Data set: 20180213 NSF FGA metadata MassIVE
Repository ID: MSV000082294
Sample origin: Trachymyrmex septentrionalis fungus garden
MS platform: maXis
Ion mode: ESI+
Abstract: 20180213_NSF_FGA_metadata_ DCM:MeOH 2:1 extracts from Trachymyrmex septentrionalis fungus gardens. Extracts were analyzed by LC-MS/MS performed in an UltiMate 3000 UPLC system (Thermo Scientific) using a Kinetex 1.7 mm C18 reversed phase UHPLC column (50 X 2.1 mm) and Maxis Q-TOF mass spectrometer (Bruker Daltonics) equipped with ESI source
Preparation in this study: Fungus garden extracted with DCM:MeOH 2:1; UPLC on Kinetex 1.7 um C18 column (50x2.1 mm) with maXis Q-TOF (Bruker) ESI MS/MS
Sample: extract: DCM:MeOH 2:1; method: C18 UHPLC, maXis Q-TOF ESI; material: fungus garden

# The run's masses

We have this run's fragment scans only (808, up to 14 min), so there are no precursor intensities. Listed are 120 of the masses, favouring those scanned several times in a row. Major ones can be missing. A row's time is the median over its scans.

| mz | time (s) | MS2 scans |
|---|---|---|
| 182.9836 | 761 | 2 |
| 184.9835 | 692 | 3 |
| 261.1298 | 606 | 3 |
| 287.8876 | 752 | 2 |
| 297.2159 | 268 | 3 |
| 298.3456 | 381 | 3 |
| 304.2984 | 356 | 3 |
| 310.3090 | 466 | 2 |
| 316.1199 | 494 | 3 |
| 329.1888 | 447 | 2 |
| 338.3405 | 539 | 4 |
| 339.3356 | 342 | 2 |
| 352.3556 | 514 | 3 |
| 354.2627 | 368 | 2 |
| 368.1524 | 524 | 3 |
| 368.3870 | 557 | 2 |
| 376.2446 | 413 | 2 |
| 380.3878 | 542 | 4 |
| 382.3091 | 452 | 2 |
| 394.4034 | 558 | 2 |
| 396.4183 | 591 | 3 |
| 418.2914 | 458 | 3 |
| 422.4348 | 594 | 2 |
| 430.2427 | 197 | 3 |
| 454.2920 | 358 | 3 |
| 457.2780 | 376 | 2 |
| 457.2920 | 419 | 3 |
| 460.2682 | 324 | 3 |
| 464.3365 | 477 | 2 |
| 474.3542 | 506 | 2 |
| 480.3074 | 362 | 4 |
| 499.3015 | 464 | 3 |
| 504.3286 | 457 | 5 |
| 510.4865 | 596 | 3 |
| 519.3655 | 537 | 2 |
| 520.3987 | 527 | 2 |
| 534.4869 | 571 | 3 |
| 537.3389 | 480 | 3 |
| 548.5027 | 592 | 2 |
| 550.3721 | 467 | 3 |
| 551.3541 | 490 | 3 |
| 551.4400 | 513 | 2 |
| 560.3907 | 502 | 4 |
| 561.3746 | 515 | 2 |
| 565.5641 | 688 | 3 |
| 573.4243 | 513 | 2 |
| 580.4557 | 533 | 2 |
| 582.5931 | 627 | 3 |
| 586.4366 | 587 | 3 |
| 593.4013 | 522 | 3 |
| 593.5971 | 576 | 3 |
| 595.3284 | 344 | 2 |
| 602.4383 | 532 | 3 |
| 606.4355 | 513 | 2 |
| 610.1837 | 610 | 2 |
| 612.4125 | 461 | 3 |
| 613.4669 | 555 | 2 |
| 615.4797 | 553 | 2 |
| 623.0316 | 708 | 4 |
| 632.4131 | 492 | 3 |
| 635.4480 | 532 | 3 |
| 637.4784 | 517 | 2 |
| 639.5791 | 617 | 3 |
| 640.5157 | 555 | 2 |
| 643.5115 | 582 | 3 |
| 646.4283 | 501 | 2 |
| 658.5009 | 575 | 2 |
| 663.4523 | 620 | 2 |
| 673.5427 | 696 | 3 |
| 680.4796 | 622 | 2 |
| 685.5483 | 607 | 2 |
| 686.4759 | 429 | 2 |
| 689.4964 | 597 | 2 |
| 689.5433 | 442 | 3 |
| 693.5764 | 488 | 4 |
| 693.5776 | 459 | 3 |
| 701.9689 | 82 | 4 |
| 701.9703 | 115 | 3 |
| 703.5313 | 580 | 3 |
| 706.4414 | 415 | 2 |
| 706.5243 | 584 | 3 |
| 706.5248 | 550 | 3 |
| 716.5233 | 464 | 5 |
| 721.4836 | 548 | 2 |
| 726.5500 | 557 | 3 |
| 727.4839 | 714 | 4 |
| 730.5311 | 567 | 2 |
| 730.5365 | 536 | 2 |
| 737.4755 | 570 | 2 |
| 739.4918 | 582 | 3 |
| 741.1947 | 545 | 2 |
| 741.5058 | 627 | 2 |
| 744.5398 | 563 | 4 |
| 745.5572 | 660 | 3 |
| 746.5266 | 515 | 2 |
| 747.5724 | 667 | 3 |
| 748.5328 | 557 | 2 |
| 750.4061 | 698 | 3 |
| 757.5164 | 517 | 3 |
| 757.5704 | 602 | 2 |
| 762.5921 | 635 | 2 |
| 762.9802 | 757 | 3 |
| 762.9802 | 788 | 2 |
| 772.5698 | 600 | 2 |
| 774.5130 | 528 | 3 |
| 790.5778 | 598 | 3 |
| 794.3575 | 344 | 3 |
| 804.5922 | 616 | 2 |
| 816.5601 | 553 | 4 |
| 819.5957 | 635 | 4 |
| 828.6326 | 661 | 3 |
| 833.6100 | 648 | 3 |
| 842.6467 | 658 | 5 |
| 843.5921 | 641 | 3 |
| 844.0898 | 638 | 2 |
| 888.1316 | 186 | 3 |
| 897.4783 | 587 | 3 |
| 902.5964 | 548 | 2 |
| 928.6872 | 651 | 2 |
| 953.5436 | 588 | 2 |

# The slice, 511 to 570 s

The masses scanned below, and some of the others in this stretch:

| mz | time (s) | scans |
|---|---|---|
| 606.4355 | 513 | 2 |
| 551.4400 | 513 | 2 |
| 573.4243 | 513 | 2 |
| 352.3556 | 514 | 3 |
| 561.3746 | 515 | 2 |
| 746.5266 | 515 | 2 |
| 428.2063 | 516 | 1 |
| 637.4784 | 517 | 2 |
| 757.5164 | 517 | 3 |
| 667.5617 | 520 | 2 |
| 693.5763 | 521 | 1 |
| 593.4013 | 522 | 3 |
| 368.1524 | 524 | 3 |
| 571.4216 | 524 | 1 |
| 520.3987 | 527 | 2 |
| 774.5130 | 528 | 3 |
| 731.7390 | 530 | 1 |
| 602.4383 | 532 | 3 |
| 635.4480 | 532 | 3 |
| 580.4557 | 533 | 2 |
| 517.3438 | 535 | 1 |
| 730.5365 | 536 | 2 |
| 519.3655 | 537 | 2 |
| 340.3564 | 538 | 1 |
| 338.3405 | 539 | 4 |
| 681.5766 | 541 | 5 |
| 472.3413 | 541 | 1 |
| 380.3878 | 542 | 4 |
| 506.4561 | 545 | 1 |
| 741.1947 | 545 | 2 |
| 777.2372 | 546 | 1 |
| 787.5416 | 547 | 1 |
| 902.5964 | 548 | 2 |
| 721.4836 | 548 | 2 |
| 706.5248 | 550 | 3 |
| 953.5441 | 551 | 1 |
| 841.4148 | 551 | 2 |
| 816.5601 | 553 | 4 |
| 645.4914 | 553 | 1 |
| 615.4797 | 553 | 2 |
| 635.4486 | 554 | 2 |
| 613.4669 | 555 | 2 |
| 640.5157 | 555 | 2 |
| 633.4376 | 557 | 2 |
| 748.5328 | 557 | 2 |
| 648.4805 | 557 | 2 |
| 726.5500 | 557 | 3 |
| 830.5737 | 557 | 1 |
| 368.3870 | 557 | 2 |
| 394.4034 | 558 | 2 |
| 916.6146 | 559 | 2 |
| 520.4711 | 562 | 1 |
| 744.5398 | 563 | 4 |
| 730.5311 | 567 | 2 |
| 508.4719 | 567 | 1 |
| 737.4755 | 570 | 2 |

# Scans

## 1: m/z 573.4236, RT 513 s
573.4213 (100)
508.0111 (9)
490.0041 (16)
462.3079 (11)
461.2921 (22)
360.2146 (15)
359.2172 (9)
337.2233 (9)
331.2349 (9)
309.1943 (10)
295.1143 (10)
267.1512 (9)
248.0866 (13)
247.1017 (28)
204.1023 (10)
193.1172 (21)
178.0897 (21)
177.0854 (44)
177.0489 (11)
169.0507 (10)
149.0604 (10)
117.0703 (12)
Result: Fragments with one fitting formula: 117.0703 C9H9+.

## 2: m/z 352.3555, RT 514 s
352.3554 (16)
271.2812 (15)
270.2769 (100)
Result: Ion C23H46NO+, likely [M+H]+ of C23H45NO; structure open.
Peak formulas, by exact mass: 270.2769 = C17H36NO+; 352.3554 = C23H46NO+ precursor
Chance of each structure for C23H45NO [M+H]+: N-cyclohexylheptadecanamide, CCCCCCCCCCCCCCCCC(=O)NC1CCCCC1 0.25; CCCCCCCCCCCCCCCC(=O)N(C)C1CCCCC1 (in silico) 0.04; something else 0.71

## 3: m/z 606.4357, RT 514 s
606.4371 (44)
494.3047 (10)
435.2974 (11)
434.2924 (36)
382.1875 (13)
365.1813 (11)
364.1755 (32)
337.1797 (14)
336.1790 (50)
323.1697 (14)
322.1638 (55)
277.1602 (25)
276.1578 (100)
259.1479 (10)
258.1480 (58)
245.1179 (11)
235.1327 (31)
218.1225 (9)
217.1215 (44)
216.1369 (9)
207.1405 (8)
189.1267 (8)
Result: Tentative formulas, best first: C35H60NO7+ 0.59. If C35H60NO7+: fragments: 434.2924 C25H40NO5+, 382.1875 C19H28NO7+, 364.1755 C19H26NO6+, 336.1790 C18H26NO5+, 322.1638 C17H24NO5+, 276.1578 C16H22NO3+, 259.1479 C20H19+, 258.1480 C16H20NO2+, 245.1179 C15H17O3+, 235.1327 C14H19O3+, 217.1215 C14H17O2+, 216.1369 C14H18NO+, 189.1267 C13H17O+.

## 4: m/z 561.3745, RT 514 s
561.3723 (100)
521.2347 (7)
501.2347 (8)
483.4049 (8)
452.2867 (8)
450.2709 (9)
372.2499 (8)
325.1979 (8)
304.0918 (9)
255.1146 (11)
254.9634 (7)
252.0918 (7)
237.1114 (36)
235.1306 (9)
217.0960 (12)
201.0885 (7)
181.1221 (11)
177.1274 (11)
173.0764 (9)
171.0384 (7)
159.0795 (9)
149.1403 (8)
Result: Fragments with one fitting formula: 171.0384 C6H7N2O4+, 149.1403 C5H17N4O+.

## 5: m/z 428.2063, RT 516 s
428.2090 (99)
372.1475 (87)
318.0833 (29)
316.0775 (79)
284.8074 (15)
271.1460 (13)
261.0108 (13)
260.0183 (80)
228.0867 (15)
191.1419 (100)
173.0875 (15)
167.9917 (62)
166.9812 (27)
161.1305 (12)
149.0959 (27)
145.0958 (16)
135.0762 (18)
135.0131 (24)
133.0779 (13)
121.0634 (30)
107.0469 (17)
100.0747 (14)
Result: The ion is C25H34NOS2+. This scan alone may not settle the call.

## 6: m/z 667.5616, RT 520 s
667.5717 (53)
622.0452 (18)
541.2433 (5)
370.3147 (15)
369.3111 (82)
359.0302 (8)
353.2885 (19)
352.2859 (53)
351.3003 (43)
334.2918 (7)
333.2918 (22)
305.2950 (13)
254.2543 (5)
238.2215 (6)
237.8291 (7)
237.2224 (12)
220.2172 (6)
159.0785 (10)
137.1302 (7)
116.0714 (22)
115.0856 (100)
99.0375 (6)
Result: Ion C39H75N2O6+, likely [M+H]+ of C39H74N2O6; structure open.
Peak formulas, by exact mass: 115.0856 = C5H11N2O+; 116.0714 = C5H10NO2+; 237.2224 = C16H29O+; 305.2950 = C20H37N2+; 333.2918 = C21H37N2O+; 334.2918 = C18H40NO4+; 351.3003 = C21H39N2O2+; 369.3111 = C21H41N2O3+

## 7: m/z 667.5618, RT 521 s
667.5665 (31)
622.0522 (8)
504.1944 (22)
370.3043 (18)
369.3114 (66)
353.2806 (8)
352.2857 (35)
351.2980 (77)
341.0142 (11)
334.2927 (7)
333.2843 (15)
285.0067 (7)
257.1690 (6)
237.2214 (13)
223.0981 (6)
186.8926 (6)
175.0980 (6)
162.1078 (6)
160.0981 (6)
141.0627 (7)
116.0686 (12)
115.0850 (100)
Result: Ion C39H75N2O6+, likely [M+H]+ of C39H74N2O6; structure open. This scan alone may not settle the call.
Peak formulas, by exact mass: 115.0850 = C5H11N2O+; 237.2214 = C16H29O+; 334.2927 = C18H40NO4+; 351.2980 = C21H39N2O2+; 352.2857 = C21H38NO3+; 369.3114 = C21H41N2O3+; 667.5665 = C39H75N2O6+ precursor

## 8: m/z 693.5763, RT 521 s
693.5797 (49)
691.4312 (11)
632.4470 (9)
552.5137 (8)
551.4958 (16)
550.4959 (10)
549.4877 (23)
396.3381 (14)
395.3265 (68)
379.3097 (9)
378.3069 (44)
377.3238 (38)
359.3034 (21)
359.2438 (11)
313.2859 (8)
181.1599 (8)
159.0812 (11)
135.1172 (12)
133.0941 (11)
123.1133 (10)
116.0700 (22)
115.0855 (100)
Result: Fragments with one fitting formula: 135.1172 C10H15+, 116.0700 C5H10NO2+, 115.0855 C5H11N2O+.

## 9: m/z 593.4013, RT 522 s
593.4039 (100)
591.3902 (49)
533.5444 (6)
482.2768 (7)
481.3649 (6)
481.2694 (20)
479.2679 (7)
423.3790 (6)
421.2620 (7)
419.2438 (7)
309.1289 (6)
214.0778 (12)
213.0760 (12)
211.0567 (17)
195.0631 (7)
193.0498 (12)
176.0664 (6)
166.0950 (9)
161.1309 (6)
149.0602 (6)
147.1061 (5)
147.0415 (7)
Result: Best ion formula, uncertain: C32H58NaO8+.

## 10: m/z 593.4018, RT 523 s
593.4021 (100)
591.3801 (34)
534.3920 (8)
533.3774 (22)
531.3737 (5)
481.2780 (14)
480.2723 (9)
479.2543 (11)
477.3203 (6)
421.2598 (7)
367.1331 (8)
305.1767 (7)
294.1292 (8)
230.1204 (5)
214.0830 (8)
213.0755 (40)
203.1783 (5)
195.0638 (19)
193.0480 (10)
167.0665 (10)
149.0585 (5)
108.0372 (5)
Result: Tentatively tris(2-ethylhexyl) 2-acetyloxypropane-1,2,3-tricarboxylate, CCCCC(CC)COC(=O)CC(CC(=O)OCC(CC)CCCC)(OC(C)=O)C(=O)OCC(CC)CCCC (C32H58O8, [M+Na]+).
Peak formulas, by exact mass: 149.0585 = C9H9O2+; 167.0665 = C7H12NaO3+; 213.0755 = C10H13O5+; 305.1767 = C18H25O4+; 367.1331 = C16H24NaO8+; 477.3203 = C26H46NaO6+; 481.2780 = C24H42NaO8+; 533.3774 = C30H54NaO6+; 593.4021 = C32H58NaO8+ precursor
Chance of each structure for C32H58O8 [M+Na]+: tris(2-ethylhexyl) 2-acetyloxypropane-1,2,3-tricarboxylate, CCCCC(CC)COC(=O)CC(CC(=O)OCC(CC)CCCC)(OC(C)=O)C(=O)OCC(CC)CCCC 0.54; CC(=O)OC(CC(=O)OCCCCCC(C)C)(CC(=O)OCCCCCC(C)C)C(=O)OCCCCCC(C)C 0.06; something else 0.40

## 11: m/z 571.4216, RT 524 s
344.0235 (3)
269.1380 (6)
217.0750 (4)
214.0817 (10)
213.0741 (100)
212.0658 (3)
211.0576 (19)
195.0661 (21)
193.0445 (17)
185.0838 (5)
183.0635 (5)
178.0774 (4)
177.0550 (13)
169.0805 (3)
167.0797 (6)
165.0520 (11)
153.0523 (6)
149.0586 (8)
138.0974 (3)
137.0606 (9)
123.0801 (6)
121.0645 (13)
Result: Appears at about the same time as scan 10, and the two masses fit one molecule, C32H58O8, as [M+Na]+ there and [M+H]+ here. Tentatively tris(2-ethylhexyl) 2-acetyloxypropane-1,2,3-tricarboxylate, CCCCC(CC)COC(=O)CC(CC(=O)OCC(CC)CCCC)(OC(C)=O)C(=O)OCC(CC)CCCC (C32H58O8, [M+H]+). This ion alone may not settle the call.
Peak formulas, by exact mass: 121.0645 = C8H9O+; 123.0801 = C8H11O+; 137.0606 = C8H9O2+; 149.0586 = C9H9O2+; 177.0550 = C10H9O3+; 183.0635 = C9H11O4+; 195.0661 = C10H11O4+; 213.0741 = C10H13O5+; 269.1380 = C14H21O5+

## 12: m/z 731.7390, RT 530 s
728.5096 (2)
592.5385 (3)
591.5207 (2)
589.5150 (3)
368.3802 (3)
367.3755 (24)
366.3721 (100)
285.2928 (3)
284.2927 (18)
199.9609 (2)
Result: Best ion formula, uncertain: C48H95N2O2+.
Peak formulas, by exact mass: 284.2927 = C18H38NO+; 366.3721 = C24H48NO+

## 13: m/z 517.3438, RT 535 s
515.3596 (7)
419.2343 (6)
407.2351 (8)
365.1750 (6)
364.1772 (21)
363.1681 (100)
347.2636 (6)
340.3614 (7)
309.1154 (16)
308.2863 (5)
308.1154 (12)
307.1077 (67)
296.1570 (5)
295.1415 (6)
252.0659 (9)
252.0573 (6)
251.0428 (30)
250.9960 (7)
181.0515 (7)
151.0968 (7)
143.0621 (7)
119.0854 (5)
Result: Ion C31H50O4P+, likely [M+H]+ of C31H49O4P; structure open. Likely class: Organic phosphoric acids and derivatives.
Peak formulas, by exact mass: 119.0854 = C9H11+; 307.1077 = C16H20O4P+; 363.1681 = C20H28O4P+; 407.2351 = C23H36O4P+; 419.2343 = C24H36O4P+
Chance of each structure for C31H49O4P [M+H]+: CC(C)OP(=O)(Oc1ccc(C(C)(C)C)cc1C(C)(C)C)Oc1ccc(C(C)(C)C)cc1C(C)(C)C (in silico) 0.14; CCCOP(=O)(Oc1ccc(C(C)(C)C)cc1C(C)(C)C)Oc1ccc(C(C)(C)C)cc1C(C)(C)C (in silico) 0.06; something else 0.80

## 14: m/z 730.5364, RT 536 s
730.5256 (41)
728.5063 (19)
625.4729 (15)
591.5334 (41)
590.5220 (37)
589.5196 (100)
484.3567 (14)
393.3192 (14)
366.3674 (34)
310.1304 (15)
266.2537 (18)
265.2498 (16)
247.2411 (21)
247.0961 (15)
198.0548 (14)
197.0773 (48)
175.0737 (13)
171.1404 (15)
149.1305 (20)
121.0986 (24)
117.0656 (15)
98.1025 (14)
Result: [M+H]+ of PE 35:2, C40H76NO8P (rule-based lipid annotation).
Peak formulas, by exact mass: 175.0737 = C11H11O2+; 198.0548 = C12H8NO2+; 247.0961 = C14H15O4+; 247.2411 = C18H31+; 265.2498 = C18H33O+; 484.3567 = C27H51NO4P+; 589.5196 = C38H69O4+; 591.5334 = C38H71O4+

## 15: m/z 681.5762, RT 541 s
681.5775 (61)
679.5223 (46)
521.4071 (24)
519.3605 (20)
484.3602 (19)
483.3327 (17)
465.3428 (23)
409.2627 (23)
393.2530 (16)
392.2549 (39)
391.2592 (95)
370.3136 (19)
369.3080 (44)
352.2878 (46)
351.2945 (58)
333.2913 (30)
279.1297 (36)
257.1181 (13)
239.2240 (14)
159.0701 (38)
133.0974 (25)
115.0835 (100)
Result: Ion C40H77N2O6+, likely [M+H]+ of C40H76N2O6; structure open.

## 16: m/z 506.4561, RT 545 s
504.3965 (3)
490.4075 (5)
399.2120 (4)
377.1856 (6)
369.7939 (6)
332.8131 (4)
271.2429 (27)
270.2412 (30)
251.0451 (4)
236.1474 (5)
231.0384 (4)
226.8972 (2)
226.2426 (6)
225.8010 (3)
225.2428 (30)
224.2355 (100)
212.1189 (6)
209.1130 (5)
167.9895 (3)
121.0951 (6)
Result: Best ion formula, uncertain: C32H60NO3+.
Peak formulas, by exact mass: 224.2355 = C15H30N+; 270.2412 = C16H32NO2+; 271.2429 = C20H31+

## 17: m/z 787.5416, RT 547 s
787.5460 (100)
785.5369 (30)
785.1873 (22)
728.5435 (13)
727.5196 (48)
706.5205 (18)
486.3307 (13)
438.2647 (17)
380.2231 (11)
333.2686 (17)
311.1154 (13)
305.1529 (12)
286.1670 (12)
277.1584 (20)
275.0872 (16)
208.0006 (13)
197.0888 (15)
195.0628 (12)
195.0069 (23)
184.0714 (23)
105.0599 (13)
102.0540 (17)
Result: Losses from the precursor: C2H4O2 to 727.5196. Fragments with one fitting formula: 102.0540 C4H8NO2+.

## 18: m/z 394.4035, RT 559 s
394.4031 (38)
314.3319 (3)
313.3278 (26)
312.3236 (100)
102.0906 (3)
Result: Ion C26H52NO+, likely [M+H]+ of C26H51NO; structure open.
Peak formulas, by exact mass: 312.3236 = C20H42NO+; 394.4031 = C26H52NO+ precursor
Chance of each structure for C26H51NO [M+H]+: CCCCCCCCCCCCCCCCCCCC(=O)NC1CCCCC1 (in silico) 0.17; something else 0.83

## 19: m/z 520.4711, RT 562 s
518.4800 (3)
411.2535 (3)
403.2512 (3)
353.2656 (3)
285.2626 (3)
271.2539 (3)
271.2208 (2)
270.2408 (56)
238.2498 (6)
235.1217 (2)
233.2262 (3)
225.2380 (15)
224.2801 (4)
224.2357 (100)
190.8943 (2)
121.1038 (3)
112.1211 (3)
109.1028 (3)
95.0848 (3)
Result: Tentative formulas, best first: C33H62NO3+ 0.73. The first would be C33H61NO3 as [M+H]+. If C33H62NO3+: assigned ions: 270.2408 C16H32NO2+, 224.2357 C15H30N+.

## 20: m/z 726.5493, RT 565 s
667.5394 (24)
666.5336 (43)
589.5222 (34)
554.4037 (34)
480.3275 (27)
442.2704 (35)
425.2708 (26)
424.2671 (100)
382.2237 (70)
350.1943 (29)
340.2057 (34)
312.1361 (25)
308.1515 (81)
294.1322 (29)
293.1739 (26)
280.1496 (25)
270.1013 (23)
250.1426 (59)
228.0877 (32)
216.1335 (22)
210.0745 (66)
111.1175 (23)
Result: Best ion formula, uncertain: C41H76NO9+.
Peak formulas, by exact mass: 111.1175 = C8H15+; 210.0745 = C10H12NO4+; 228.0877 = C10H14NO5+; 250.1426 = C14H20NO3+; 293.1739 = C17H25O4+; 294.1322 = C15H20NO5+; 340.2057 = C25H26N+; 350.1943 = C19H28NO5+; 382.2237 = C20H32NO6+; 424.2671 = C23H38NO6+; 554.4037 = C31H56NO7+; 589.5222 = C38H69O4+; 666.5336 = C39H72NO7+

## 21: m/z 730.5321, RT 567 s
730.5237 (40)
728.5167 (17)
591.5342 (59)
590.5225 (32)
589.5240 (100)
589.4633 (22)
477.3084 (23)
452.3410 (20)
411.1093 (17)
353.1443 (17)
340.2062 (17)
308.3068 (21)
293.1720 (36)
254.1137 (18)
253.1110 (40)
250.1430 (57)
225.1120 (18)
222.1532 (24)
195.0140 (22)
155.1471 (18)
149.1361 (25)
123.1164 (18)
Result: Best ion formula, uncertain: C40H77NO8P+. This scan alone may not settle the call.

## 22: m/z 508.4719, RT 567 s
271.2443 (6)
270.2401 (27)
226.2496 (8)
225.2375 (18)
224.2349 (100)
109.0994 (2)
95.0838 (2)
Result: Best ion formula, uncertain: C32H62NO3+.
Peak formulas, by exact mass: 224.2349 = C15H30N+; 270.2401 = C16H32NO2+
Chance of each structure for C32H63NO4 [M+H-H2O]+: CCCCCCCCCCCCCCCC(=O)NC(C(=O)O)C(O)CCCCCCCCCCCCC (in silico) 0.16; something else 0.84

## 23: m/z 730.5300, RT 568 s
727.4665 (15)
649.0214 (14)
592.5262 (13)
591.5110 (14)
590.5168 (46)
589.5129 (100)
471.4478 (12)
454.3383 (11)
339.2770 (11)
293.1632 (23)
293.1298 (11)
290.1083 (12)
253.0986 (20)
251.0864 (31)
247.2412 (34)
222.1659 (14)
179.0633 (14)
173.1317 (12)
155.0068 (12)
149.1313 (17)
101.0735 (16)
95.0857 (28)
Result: Best ion formula, uncertain: C40H77NO8P+.
Peak formulas, by exact mass: 95.0857 = C7H11+; 149.1313 = C11H17+; 173.1317 = C13H17+; 247.2412 = C18H31+; 591.5110 = C34H72O5P+; 592.5262 = C37H70NO4+

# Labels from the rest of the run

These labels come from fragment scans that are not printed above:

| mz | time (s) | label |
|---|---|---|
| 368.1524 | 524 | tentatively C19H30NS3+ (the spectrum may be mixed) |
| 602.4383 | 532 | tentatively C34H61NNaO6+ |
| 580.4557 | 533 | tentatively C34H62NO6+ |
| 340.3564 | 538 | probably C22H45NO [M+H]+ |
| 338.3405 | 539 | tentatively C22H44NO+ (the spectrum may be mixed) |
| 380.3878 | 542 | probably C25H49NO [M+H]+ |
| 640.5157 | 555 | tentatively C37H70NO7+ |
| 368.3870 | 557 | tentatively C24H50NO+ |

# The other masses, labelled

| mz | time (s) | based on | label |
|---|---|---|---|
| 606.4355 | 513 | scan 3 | unknown |
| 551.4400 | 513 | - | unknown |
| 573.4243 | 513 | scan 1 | unknown |
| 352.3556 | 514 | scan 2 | probably C23H45NO [M+H]+ |
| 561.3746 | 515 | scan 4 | unknown |
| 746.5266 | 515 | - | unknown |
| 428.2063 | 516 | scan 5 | probably C25H34NOS2+ |
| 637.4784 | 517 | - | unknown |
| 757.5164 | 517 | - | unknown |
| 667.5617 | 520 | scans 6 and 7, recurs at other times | probably C39H74N2O6 [M+H]+ (perhaps background, or a peak's tail) |
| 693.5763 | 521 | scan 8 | unknown |
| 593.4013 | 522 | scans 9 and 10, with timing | probably [M+Na]+ of the molecule that gives 571.4216 (C32H58O8), usually a lab contaminant |
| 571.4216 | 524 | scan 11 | tentatively tris(2-ethylhexyl) 2-acetyloxypropane-1,2,3-tricarboxylate, C32H58O8 [M+H]+, usually a lab contaminant |
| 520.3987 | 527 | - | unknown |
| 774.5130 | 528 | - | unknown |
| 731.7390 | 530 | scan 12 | tentatively C48H95N2O2+ |
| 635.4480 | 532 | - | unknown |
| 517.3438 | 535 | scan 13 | probably C31H49O4P [M+H]+ |
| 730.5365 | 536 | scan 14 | PE 35:2, C40H76NO8P [M+H]+ |
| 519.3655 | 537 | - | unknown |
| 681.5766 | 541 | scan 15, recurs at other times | probably C40H76N2O6 [M+H]+ (perhaps background, or a peak's tail) |
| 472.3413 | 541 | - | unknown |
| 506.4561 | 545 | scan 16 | tentatively C32H60NO3+ |
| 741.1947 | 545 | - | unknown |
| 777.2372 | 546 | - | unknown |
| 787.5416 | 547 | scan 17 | unknown |
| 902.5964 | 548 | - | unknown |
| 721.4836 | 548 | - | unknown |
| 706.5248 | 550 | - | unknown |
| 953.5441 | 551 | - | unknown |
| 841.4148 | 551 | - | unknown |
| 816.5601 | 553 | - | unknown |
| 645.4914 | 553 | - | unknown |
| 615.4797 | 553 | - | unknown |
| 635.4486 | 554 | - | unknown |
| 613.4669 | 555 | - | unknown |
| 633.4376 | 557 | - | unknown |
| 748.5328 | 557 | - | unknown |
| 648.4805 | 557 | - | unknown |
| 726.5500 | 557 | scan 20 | tentatively C41H76NO9+ |
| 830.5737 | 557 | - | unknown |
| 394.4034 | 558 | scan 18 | probably C26H51NO [M+H]+ |
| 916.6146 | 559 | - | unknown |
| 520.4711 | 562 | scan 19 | unknown |
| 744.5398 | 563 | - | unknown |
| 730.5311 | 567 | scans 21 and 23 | tentatively C40H77NO8P+ |
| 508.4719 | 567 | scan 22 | tentatively C32H62NO3+ |
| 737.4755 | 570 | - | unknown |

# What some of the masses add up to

- At 524 s, 2 masses probably come from one molecule, tentatively tris(2-ethylhexyl) 2-acetyloxypropane-1,2,3-tricarboxylate (C32H58O8), usually a lab contaminant: 571.4216 [M+H]+ and 593.4013 [M+Na]+.